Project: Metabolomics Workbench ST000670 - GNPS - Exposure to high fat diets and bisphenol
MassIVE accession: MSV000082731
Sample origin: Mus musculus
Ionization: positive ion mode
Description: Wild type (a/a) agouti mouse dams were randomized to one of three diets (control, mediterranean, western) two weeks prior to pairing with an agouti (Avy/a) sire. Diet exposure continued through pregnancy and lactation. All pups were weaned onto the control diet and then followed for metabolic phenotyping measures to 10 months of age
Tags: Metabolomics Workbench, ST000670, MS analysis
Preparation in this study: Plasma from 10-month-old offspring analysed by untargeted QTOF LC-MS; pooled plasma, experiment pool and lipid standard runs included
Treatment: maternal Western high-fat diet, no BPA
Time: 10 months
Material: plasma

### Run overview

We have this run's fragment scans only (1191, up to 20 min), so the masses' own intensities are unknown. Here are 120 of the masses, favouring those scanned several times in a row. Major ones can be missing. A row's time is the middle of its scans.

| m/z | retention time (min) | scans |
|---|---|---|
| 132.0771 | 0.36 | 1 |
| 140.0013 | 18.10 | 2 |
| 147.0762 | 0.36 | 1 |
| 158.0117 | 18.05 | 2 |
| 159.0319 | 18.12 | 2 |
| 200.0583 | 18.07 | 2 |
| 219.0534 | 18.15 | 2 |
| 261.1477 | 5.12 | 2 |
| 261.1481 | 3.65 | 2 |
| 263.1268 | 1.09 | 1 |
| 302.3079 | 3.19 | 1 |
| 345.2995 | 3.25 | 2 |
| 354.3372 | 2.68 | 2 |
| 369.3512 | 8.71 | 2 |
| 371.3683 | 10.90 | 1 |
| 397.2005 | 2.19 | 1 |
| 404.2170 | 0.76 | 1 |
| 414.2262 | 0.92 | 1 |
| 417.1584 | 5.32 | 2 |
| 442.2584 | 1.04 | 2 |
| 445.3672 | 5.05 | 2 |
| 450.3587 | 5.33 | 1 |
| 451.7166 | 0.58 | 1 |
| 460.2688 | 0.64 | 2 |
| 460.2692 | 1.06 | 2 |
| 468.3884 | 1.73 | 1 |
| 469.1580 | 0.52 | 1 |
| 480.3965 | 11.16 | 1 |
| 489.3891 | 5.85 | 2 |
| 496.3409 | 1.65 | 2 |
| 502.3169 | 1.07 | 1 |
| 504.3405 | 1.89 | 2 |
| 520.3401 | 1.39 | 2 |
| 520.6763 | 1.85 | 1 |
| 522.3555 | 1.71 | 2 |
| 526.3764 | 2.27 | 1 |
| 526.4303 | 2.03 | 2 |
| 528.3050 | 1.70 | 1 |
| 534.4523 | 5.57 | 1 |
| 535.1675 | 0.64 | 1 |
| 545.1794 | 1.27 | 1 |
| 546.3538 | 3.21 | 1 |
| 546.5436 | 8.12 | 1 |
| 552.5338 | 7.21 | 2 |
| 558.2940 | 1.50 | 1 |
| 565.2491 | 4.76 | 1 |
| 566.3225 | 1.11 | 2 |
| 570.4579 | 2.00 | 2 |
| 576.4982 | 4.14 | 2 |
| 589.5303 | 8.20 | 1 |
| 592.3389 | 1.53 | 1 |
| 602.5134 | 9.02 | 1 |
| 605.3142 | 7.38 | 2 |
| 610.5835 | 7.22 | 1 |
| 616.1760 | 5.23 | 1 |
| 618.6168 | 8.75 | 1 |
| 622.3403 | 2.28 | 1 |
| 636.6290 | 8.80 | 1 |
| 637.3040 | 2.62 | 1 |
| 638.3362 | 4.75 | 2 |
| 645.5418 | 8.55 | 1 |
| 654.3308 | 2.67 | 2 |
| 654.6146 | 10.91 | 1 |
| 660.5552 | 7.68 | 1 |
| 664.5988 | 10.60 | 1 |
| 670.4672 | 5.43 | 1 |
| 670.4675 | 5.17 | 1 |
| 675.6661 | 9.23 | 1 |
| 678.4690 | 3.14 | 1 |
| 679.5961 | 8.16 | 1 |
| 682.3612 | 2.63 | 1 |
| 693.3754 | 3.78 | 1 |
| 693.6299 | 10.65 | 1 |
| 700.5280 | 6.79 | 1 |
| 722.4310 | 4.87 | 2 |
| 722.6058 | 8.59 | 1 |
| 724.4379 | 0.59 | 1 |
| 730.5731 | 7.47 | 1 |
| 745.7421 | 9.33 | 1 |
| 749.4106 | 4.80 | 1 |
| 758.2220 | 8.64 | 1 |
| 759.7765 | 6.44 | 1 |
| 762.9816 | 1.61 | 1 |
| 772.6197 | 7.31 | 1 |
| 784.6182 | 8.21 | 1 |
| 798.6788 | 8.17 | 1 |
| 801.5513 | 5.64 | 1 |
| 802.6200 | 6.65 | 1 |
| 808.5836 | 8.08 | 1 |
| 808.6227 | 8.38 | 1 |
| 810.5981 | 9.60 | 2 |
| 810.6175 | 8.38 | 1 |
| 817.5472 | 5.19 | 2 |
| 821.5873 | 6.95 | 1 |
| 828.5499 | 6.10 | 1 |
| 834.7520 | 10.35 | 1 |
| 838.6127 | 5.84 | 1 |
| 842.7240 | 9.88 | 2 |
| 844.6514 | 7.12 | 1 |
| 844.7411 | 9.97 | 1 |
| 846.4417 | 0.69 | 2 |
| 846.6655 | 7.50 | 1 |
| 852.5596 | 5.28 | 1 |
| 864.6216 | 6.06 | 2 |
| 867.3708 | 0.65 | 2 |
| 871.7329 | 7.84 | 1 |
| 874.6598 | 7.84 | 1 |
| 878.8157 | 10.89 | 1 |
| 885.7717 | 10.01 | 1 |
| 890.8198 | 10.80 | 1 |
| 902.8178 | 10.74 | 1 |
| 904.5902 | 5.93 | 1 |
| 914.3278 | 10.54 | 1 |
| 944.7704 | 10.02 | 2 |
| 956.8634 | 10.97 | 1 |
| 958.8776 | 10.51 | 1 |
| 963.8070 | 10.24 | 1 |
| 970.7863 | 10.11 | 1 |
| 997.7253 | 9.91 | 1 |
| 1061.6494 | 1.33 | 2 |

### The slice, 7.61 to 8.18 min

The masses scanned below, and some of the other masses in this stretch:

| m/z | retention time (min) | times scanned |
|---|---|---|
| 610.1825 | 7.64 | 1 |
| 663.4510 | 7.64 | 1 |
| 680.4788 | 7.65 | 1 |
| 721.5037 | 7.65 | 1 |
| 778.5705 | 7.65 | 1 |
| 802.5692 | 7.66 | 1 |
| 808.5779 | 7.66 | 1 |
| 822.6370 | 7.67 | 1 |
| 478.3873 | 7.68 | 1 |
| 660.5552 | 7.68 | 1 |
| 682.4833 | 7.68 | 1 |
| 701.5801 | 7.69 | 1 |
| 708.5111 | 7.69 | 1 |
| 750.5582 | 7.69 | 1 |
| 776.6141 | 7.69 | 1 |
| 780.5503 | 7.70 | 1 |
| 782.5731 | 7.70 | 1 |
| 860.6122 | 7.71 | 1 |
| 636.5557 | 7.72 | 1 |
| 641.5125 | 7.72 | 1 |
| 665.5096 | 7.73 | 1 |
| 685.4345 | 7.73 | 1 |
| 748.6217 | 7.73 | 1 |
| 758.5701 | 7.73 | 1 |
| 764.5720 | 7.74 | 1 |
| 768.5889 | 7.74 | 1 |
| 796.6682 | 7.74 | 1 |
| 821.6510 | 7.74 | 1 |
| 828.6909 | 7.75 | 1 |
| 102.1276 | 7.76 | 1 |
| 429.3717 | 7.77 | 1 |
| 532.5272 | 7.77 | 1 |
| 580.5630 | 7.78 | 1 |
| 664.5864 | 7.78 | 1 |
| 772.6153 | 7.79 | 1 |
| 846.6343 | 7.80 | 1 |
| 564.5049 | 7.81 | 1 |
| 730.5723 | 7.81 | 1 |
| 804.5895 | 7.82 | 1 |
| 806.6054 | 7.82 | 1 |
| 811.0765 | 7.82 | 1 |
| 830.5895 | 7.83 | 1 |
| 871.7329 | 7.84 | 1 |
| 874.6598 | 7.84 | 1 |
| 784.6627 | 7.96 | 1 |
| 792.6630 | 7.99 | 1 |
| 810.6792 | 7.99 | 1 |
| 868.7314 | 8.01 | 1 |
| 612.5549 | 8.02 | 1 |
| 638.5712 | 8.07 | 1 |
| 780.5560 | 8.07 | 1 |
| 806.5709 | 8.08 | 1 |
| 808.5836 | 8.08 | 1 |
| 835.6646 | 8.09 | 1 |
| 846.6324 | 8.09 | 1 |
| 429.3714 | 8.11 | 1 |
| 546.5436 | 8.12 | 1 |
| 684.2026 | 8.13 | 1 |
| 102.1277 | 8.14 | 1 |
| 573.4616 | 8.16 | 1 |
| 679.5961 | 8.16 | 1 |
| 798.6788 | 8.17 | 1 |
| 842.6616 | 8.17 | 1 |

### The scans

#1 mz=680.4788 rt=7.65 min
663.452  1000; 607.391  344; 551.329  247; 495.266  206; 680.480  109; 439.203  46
[M+NH4]+ of C42H63O4P, probably Tris(2,4-di-tert-butylphenyl)phosphate, CC(C)(C)c1ccc(OP(=O)(Oc2ccc(C(C)(C)C)cc2C(C)(C)C)Oc2ccc(C(C)(C)C)cc2C(C)(C)C)c(C(C)(C)C)c1. Likely class: Organic phosphoric acids and derivatives.
Peak formulas, by exact mass: 439.203 C26H32O4P+; 495.266 C30H40O4P+; 551.329 C34H48O4P+; 607.391 C38H56O4P+; 663.452 C42H64O4P+; 680.480 C42H67NO4P+ precursor
Ranked candidates for C42H63O4P [M+NH4]+: Tris(2,4-di-tert-butylphenyl)phosphate, CC(C)(C)c1ccc(OP(=O)(Oc2ccc(C(C)(C)C)cc2C(C)(C)C)Oc2ccc(C(C)(C)C)cc2C(C)(C)C)c(C(C)(C)C)c1, p=0.73; tris(3,5-ditert-butylphenyl) phosphate, CC(C)(C)c1cc(OP(=O)(Oc2cc(C(C)(C)C)cc(C(C)(C)C)c2)Oc2cc(C(C)(C)C)cc(C(C)(C)C)c2)cc(C(C)(C)C)c1, p=0.04; other, p=0.23

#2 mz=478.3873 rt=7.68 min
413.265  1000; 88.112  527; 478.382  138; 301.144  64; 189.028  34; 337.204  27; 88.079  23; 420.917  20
Tentative composition C29H52NO4+. This scan alone may not settle the call. Some main peaks are unassigned, so the spectrum may be mixed.

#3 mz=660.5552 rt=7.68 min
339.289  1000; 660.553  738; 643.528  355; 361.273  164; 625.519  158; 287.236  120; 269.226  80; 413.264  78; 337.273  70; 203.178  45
Level 3: DG 18:1_20:4 | C41H70O5 | [M+NH4]+.
Peak formulas, by exact mass: 203.178 C15H23+; 269.226 C20H29+; 287.236 C20H31O+; 337.273 C21H37O3+; 339.289 C21H39O3+; 361.273 C23H37O3+; 625.519 C41H69O4+; 643.528 C41H71O5+; 660.553 C41H74NO5+ precursor

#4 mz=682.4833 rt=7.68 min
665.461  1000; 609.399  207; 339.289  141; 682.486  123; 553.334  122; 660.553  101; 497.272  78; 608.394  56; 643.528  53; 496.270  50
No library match. Ranked ion formulas (unconfirmed): C38H68NO9+ 0.26.

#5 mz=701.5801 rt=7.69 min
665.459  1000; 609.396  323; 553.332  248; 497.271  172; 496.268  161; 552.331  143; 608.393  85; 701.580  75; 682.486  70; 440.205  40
Ion formula C43H77N2O5+; adduct and structure open. This ion alone may not settle the call. Some main peaks are unassigned, so the spectrum may be mixed.

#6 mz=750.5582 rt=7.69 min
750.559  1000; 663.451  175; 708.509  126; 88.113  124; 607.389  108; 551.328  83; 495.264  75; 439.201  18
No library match. Formula: undetermined. Neutral losses: C3H6 to 708.509. Fragments with one fitting formula: 88.113 C5H14N+.

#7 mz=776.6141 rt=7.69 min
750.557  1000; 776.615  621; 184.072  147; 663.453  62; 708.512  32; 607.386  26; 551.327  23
Tentative composition C43H87NO8P+. Some main peaks are unassigned, so the spectrum may be mixed.

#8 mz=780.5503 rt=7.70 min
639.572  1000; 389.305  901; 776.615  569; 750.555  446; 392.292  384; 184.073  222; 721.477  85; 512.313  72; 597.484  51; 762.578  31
Likely the lipid PC 34:2 (C42H80NO8P, [M+Na]+). This ion alone may not settle the call.
Peak formulas, by exact mass: 721.477 C39H71NaO8P+

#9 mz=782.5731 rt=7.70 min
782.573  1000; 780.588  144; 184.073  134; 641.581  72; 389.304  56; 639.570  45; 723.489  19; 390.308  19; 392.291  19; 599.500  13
Ion formula C44H81NO8P+; adduct and structure open.
Peak formulas, by exact mass: 184.073 C5H15NO4P+; 389.304 C25H41O3+; 392.291 C20H43NO4P+; 599.500 C39H67O4+; 639.570 C43H75O3+; 723.489 C41H72O8P+; 782.573 C44H81NO8P+ precursor

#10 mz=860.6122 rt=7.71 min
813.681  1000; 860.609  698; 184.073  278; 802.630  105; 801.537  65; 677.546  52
Tentative composition C50H87NO8P+.

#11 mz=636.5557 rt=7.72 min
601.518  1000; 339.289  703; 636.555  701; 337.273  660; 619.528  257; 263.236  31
Lipid: DG 18:1_18:2 (C39H70O5, [M+NH4]+). Double-bond positions are not determined.
Peak formulas, by exact mass: 337.273 C21H37O3+; 339.289 C21H39O3+; 601.518 C39H69O4+; 619.528 C39H71O5+; 636.555 C39H74NO5+ precursor

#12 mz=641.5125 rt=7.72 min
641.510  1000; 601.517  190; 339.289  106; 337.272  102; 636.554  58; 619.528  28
Elutes with scan 11, and together they fit one molecule, C39H70O5, as [M+NH4]+ there and [M+Na]+ here. The ion is then C39H70NaO5+.

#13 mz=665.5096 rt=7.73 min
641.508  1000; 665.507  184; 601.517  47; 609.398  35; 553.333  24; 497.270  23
Comes out with scan 3, and the two masses fit one molecule, C41H70O5, as [M+NH4]+ there and [M+Na]+ here. That would make the ion C41H70NaO5+.

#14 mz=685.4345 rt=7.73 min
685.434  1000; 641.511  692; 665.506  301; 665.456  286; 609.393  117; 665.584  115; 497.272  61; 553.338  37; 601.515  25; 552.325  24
Appears at about the same time as scan 1, and together they fit one molecule, C42H63O4P, as [M+NH4]+ there and [M+Na]+ here. So this ion is probably C42H63NaO4P+.

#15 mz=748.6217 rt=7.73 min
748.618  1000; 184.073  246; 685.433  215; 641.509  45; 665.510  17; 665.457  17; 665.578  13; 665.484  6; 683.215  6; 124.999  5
[M+H]+ of PC O-34:0, C42H86NO7P (rule-based lipid annotation).
Peak formulas, by exact mass: 184.073 C5H15NO4P+; 665.578 C38H82O6P+; 748.618 C42H87NO7P+ precursor

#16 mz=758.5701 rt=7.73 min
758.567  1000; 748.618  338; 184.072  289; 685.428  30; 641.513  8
Appears at about the same time as scan 8, and together they fit one molecule, C42H80NO8P, as [M+Na]+ there and [M+H]+ here. The ion is then C42H81NO8P+.

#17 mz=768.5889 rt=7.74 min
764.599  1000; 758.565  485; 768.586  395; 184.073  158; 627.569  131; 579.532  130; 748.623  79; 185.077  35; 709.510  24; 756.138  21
Tentative composition C44H83NO7P+. Some main peaks are unassigned, so the spectrum may be mixed.

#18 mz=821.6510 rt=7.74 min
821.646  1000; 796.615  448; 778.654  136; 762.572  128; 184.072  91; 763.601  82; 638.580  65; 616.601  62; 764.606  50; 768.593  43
Ion formula C46H91N2NaO6P+; adduct and structure open. This scan alone may not settle the call.

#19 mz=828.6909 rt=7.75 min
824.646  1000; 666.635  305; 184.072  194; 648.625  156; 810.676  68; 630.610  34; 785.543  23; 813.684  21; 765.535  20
Tentative composition C48H94NO9+.

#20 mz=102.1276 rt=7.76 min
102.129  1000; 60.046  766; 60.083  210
Tentative composition C6H16N+.

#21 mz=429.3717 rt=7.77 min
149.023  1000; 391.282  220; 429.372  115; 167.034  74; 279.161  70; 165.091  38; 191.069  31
Tentative composition C29H49O2+. This scan alone may not settle the call. Some main peaks are unassigned, so the spectrum may be mixed.

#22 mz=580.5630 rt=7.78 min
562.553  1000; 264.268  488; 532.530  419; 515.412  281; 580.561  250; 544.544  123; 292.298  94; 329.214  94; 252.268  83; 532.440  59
Level 3: Cer 18:1;O2/19:0 | C37H73NO3 | [M+H]+.
Peak formulas, by exact mass: 252.268 C17H34N+; 264.268 C18H34N+; 292.298 C20H38N+; 544.544 C37H70NO+; 562.553 C37H72NO2+; 580.561 C37H74NO3+ precursor

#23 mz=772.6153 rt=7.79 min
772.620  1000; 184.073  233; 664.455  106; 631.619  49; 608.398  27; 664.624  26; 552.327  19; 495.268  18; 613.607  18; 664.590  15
A weak lead: PC O-36:2, C44H86NO7P, [M+H]+. This scan alone may not settle the call.
Peak formulas, by exact mass: 184.073 C5H15NO4P+; 664.624 C42H82NO4+; 772.620 C44H87NO7P+ precursor

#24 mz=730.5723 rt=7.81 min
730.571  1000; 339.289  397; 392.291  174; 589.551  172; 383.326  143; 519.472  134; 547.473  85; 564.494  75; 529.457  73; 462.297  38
Ion formula C41H81NO7P+; adduct and structure open.
Peak formulas, by exact mass: 339.289 C21H39O3+; 462.297 C23H45NO6P+; 519.472 C34H63O3+; 547.473 C35H63O4+; 564.494 C35H66NO4+; 589.551 C39H73O3+; 730.571 C41H81NO7P+ precursor

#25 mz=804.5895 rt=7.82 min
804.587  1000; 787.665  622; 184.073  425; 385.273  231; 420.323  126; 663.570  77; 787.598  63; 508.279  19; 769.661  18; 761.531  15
Ion formula C47H83NO7P+; adduct and structure open.
Peak formulas, by exact mass: 184.073 C5H15NO4P+; 663.570 C45H75O3+; 804.587 C47H83NO7P+ precursor

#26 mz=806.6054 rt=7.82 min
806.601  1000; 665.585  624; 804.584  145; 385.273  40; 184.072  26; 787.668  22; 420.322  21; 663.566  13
Tentative composition C47H85NO7P+. This scan alone may not settle the call.
Peak formulas, by exact mass: 184.072 C5H15NO4P+; 665.585 C45H77O3+; 806.601 C47H85NO7P+ precursor

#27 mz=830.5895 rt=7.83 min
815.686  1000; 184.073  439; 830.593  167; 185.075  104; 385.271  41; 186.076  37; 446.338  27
Tentative composition C45H85NO10P+. Some main peaks are unassigned, so the spectrum may be mixed.

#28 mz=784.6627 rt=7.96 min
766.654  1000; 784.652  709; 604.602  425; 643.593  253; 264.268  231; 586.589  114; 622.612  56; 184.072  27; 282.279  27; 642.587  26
Ion C46H90NO8+, likely [M+H]+ of C46H89NO8; structure open.
Peak formulas, by exact mass: 264.268 C18H34N+; 586.589 C40H76NO+; 604.602 C40H78NO2+; 622.612 C40H80NO3+; 766.654 C46H88NO7+

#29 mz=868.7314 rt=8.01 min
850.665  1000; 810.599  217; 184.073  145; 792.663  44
Tentative composition C55H98NO6+. This scan alone may not settle the call. Some main peaks are unassigned, so the spectrum may be mixed.

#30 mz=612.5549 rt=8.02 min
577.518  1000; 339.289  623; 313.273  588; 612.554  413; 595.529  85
Lipid: DG 16:0_18:1 (C37H70O5, [M+NH4]+).
Peak formulas, by exact mass: 313.273 C19H37O3+; 339.289 C21H39O3+; 577.518 C37H69O4+; 595.529 C37H71O5+; 612.554 C37H74NO5+ precursor

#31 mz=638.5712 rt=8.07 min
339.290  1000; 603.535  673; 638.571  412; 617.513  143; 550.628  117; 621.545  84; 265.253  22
Lipid: DG 18:1_18:1 (C39H72O5, [M+NH4]+).
Peak formulas, by exact mass: 339.290 C21H39O3+; 603.535 C39H71O4+; 621.545 C39H73O5+; 638.571 C39H76NO5+ precursor

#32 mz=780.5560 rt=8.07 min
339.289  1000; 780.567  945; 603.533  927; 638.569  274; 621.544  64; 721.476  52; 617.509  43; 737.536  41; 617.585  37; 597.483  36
Tentative composition C42H80NNaO8P+. This scan alone may not settle the call.
Peak formulas, by exact mass: 339.289 C21H39O3+; 721.476 C39H71NaO8P+

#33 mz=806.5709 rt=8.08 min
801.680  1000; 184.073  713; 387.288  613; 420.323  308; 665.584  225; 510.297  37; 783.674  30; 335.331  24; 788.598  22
phosphatidylcholine; PC 38:6; C46H80NO8P; [M+H]+.
Peak formulas, by exact mass: 184.073 C5H15NO4P+; 387.288 C25H39O3+; 665.584 C45H77O3+

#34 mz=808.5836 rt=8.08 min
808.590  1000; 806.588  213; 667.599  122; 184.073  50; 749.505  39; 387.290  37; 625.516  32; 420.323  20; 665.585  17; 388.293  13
Tentative composition C46H83NO8P+.
Peak formulas, by exact mass: 184.073 C5H15NO4P+; 387.290 C25H39O3+; 665.585 C45H77O3+; 667.599 C45H79O3+; 749.505 C43H74O8P+

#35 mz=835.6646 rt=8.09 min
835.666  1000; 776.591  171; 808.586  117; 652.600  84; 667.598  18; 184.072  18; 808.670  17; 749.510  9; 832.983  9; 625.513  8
[M+Na]+ of SM 42:2;O2, C47H93N2O6P.
Peak formulas, by exact mass: 776.591 C44H84NNaO6P+; 835.666 C47H93N2NaO6P+ precursor

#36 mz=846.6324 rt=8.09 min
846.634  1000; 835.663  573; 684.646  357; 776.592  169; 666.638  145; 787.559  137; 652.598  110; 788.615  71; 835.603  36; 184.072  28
Tentative composition C48H90NNaO7P+.

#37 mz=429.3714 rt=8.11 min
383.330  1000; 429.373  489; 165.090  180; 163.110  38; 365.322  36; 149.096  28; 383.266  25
Tentative composition C29H49O2+. This scan alone may not settle the call.
Peak formulas, by exact mass: 165.090 C10H13O2+; 383.330 C27H43O+; 429.373 C29H49O2+ precursor

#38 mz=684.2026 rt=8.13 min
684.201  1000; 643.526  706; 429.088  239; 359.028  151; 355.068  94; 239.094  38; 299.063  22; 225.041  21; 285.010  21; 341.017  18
Reads as siloxane background ion.

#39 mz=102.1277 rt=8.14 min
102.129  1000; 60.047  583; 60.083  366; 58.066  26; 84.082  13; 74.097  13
Tentative composition C6H16N+.

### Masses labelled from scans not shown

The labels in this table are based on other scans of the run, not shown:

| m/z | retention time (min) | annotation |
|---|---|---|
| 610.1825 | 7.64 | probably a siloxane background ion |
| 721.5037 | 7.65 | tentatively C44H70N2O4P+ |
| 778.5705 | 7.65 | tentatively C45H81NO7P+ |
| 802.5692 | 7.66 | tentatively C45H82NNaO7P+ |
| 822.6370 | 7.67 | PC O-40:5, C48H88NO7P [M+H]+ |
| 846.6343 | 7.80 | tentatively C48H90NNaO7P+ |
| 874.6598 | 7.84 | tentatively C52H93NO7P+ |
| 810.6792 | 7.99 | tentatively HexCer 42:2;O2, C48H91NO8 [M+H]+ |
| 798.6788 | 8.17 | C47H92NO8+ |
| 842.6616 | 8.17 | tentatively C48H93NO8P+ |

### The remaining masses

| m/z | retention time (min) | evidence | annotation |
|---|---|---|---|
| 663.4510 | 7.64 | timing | probably [M+H]+ of the molecule that gives 680.4788 (likely Tris(2,4-di-tert-butylphenyl)phosphate), usually a lab contaminant |
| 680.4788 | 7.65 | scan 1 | likely Tris(2,4-di-tert-butylphenyl)phosphate, C42H63O4P [M+NH4]+, usually a lab contaminant |
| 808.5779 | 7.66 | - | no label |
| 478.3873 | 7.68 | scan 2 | tentatively C29H52NO4+ (the spectrum may be mixed) |
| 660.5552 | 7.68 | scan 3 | DG 18:1_20:4, C41H70O5 [M+NH4]+ |
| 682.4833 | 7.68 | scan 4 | no label |
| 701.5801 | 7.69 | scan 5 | probably C43H77N2O5+ (the spectrum may be mixed) |
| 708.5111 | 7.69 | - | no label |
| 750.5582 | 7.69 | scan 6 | no label |
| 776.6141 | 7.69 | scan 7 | tentatively C43H87NO8P+ (the spectrum may be mixed) |
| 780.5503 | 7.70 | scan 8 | likely PC 34:2, C42H80NO8P [M+Na]+ |
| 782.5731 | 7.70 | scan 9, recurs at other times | C44H81NO8P+ (perhaps background, or a peak's tail) |
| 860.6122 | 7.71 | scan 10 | tentatively C50H87NO8P+ |
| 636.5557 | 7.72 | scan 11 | DG 18:1_18:2, C39H70O5 [M+NH4]+ |
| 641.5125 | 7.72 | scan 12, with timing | probably [M+Na]+ of the molecule that gives 636.5557 (DG 18:1_18:2) |
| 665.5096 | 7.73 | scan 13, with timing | probably [M+Na]+ of the molecule that gives 660.5552 (DG 18:1_20:4) |
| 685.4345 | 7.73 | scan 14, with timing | probably [M+Na]+ of the molecule that gives 680.4788 (likely Tris(2,4-di-tert-butylphenyl)phosphate), usually a lab contaminant |
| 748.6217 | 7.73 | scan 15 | PC O-34:0, C42H86NO7P [M+H]+ |
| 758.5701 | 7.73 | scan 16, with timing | probably [M+H]+ of the molecule that gives 780.5503 (likely PC 34:2) |
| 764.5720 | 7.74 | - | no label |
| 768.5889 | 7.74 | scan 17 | tentatively C44H83NO7P+ (the spectrum may be mixed) |
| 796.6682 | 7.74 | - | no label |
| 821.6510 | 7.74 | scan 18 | probably C46H91N2NaO6P+ |
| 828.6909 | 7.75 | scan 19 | tentatively C48H94NO9+ |
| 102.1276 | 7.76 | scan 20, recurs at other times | tentatively C6H16N+ (perhaps background, or a peak's tail) |
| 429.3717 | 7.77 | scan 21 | tentatively C29H49O2+ (the spectrum may be mixed) |
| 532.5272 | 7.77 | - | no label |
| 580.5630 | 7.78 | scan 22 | Cer 18:1;O2/19:0, C37H73NO3 [M+H]+ |
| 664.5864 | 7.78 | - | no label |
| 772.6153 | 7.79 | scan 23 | tentatively PC O-36:2, C44H86NO7P [M+H]+ |
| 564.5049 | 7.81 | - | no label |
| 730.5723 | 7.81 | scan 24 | C41H81NO7P+ |
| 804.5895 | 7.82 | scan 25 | C47H83NO7P+ |
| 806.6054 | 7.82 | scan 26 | tentatively C47H85NO7P+ |
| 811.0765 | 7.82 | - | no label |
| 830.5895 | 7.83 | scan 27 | tentatively C45H85NO10P+ (the spectrum may be mixed) |
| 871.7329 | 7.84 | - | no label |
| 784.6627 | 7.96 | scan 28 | probably C46H89NO8 [M+H]+ |
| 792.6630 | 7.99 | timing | probably [M+H-H2O]+ of the molecule that gives 810.6792 (tentatively HexCer 42:2;O2) |
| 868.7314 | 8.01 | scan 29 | tentatively C55H98NO6+ (the spectrum may be mixed) |
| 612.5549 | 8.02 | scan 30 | DG 16:0_18:1, C37H70O5 [M+NH4]+ |
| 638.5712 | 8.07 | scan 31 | DG 18:1_18:1, C39H72O5 [M+NH4]+ |
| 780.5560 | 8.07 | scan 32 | tentatively C42H80NNaO8P+ |
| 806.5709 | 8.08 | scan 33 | PC 38:6, C46H80NO8P [M+H]+ |
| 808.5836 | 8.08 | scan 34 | tentatively C46H83NO8P+ |
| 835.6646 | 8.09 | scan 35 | SM 42:2;O2, C47H93N2O6P [M+Na]+ |
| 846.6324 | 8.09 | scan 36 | tentatively C48H90NNaO7P+ |
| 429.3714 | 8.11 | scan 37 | tentatively C29H49O2+ |
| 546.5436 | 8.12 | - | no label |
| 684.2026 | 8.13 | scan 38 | probably a siloxane background ion |
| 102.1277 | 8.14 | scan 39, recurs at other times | tentatively C6H16N+ (perhaps background, or a peak's tail) |
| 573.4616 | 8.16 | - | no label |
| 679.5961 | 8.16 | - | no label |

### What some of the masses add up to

- At 7.65 min, 3 masses probably come from one molecule, likely Tris(2,4-di-tert-butylphenyl)phosphate (C42H63O4P), usually a lab contaminant: 680.4788 [M+NH4]+, 663.4510 [M+H]+ and 685.4345 [M+Na]+.
- At 7.68 min, 2 masses probably come from one molecule, DG 18:1_20:4 (C41H70O5): 660.5552 [M+NH4]+ and 665.5096 [M+Na]+.
- At 7.70 min, 2 masses probably come from one molecule, likely PC 34:2 (C42H80NO8P): 780.5503 [M+Na]+ and 758.5701 [M+H]+.
- At 7.72 min, 2 masses probably come from one molecule, DG 18:1_18:2 (C39H70O5): 636.5557 [M+NH4]+ and 641.5125 [M+Na]+.
- At 7.99 min, 2 masses probably come from one molecule, tentatively HexCer 42:2;O2 (C48H91NO8): 810.6792 [M+H]+ and 792.6630 [M+H-H2O]+.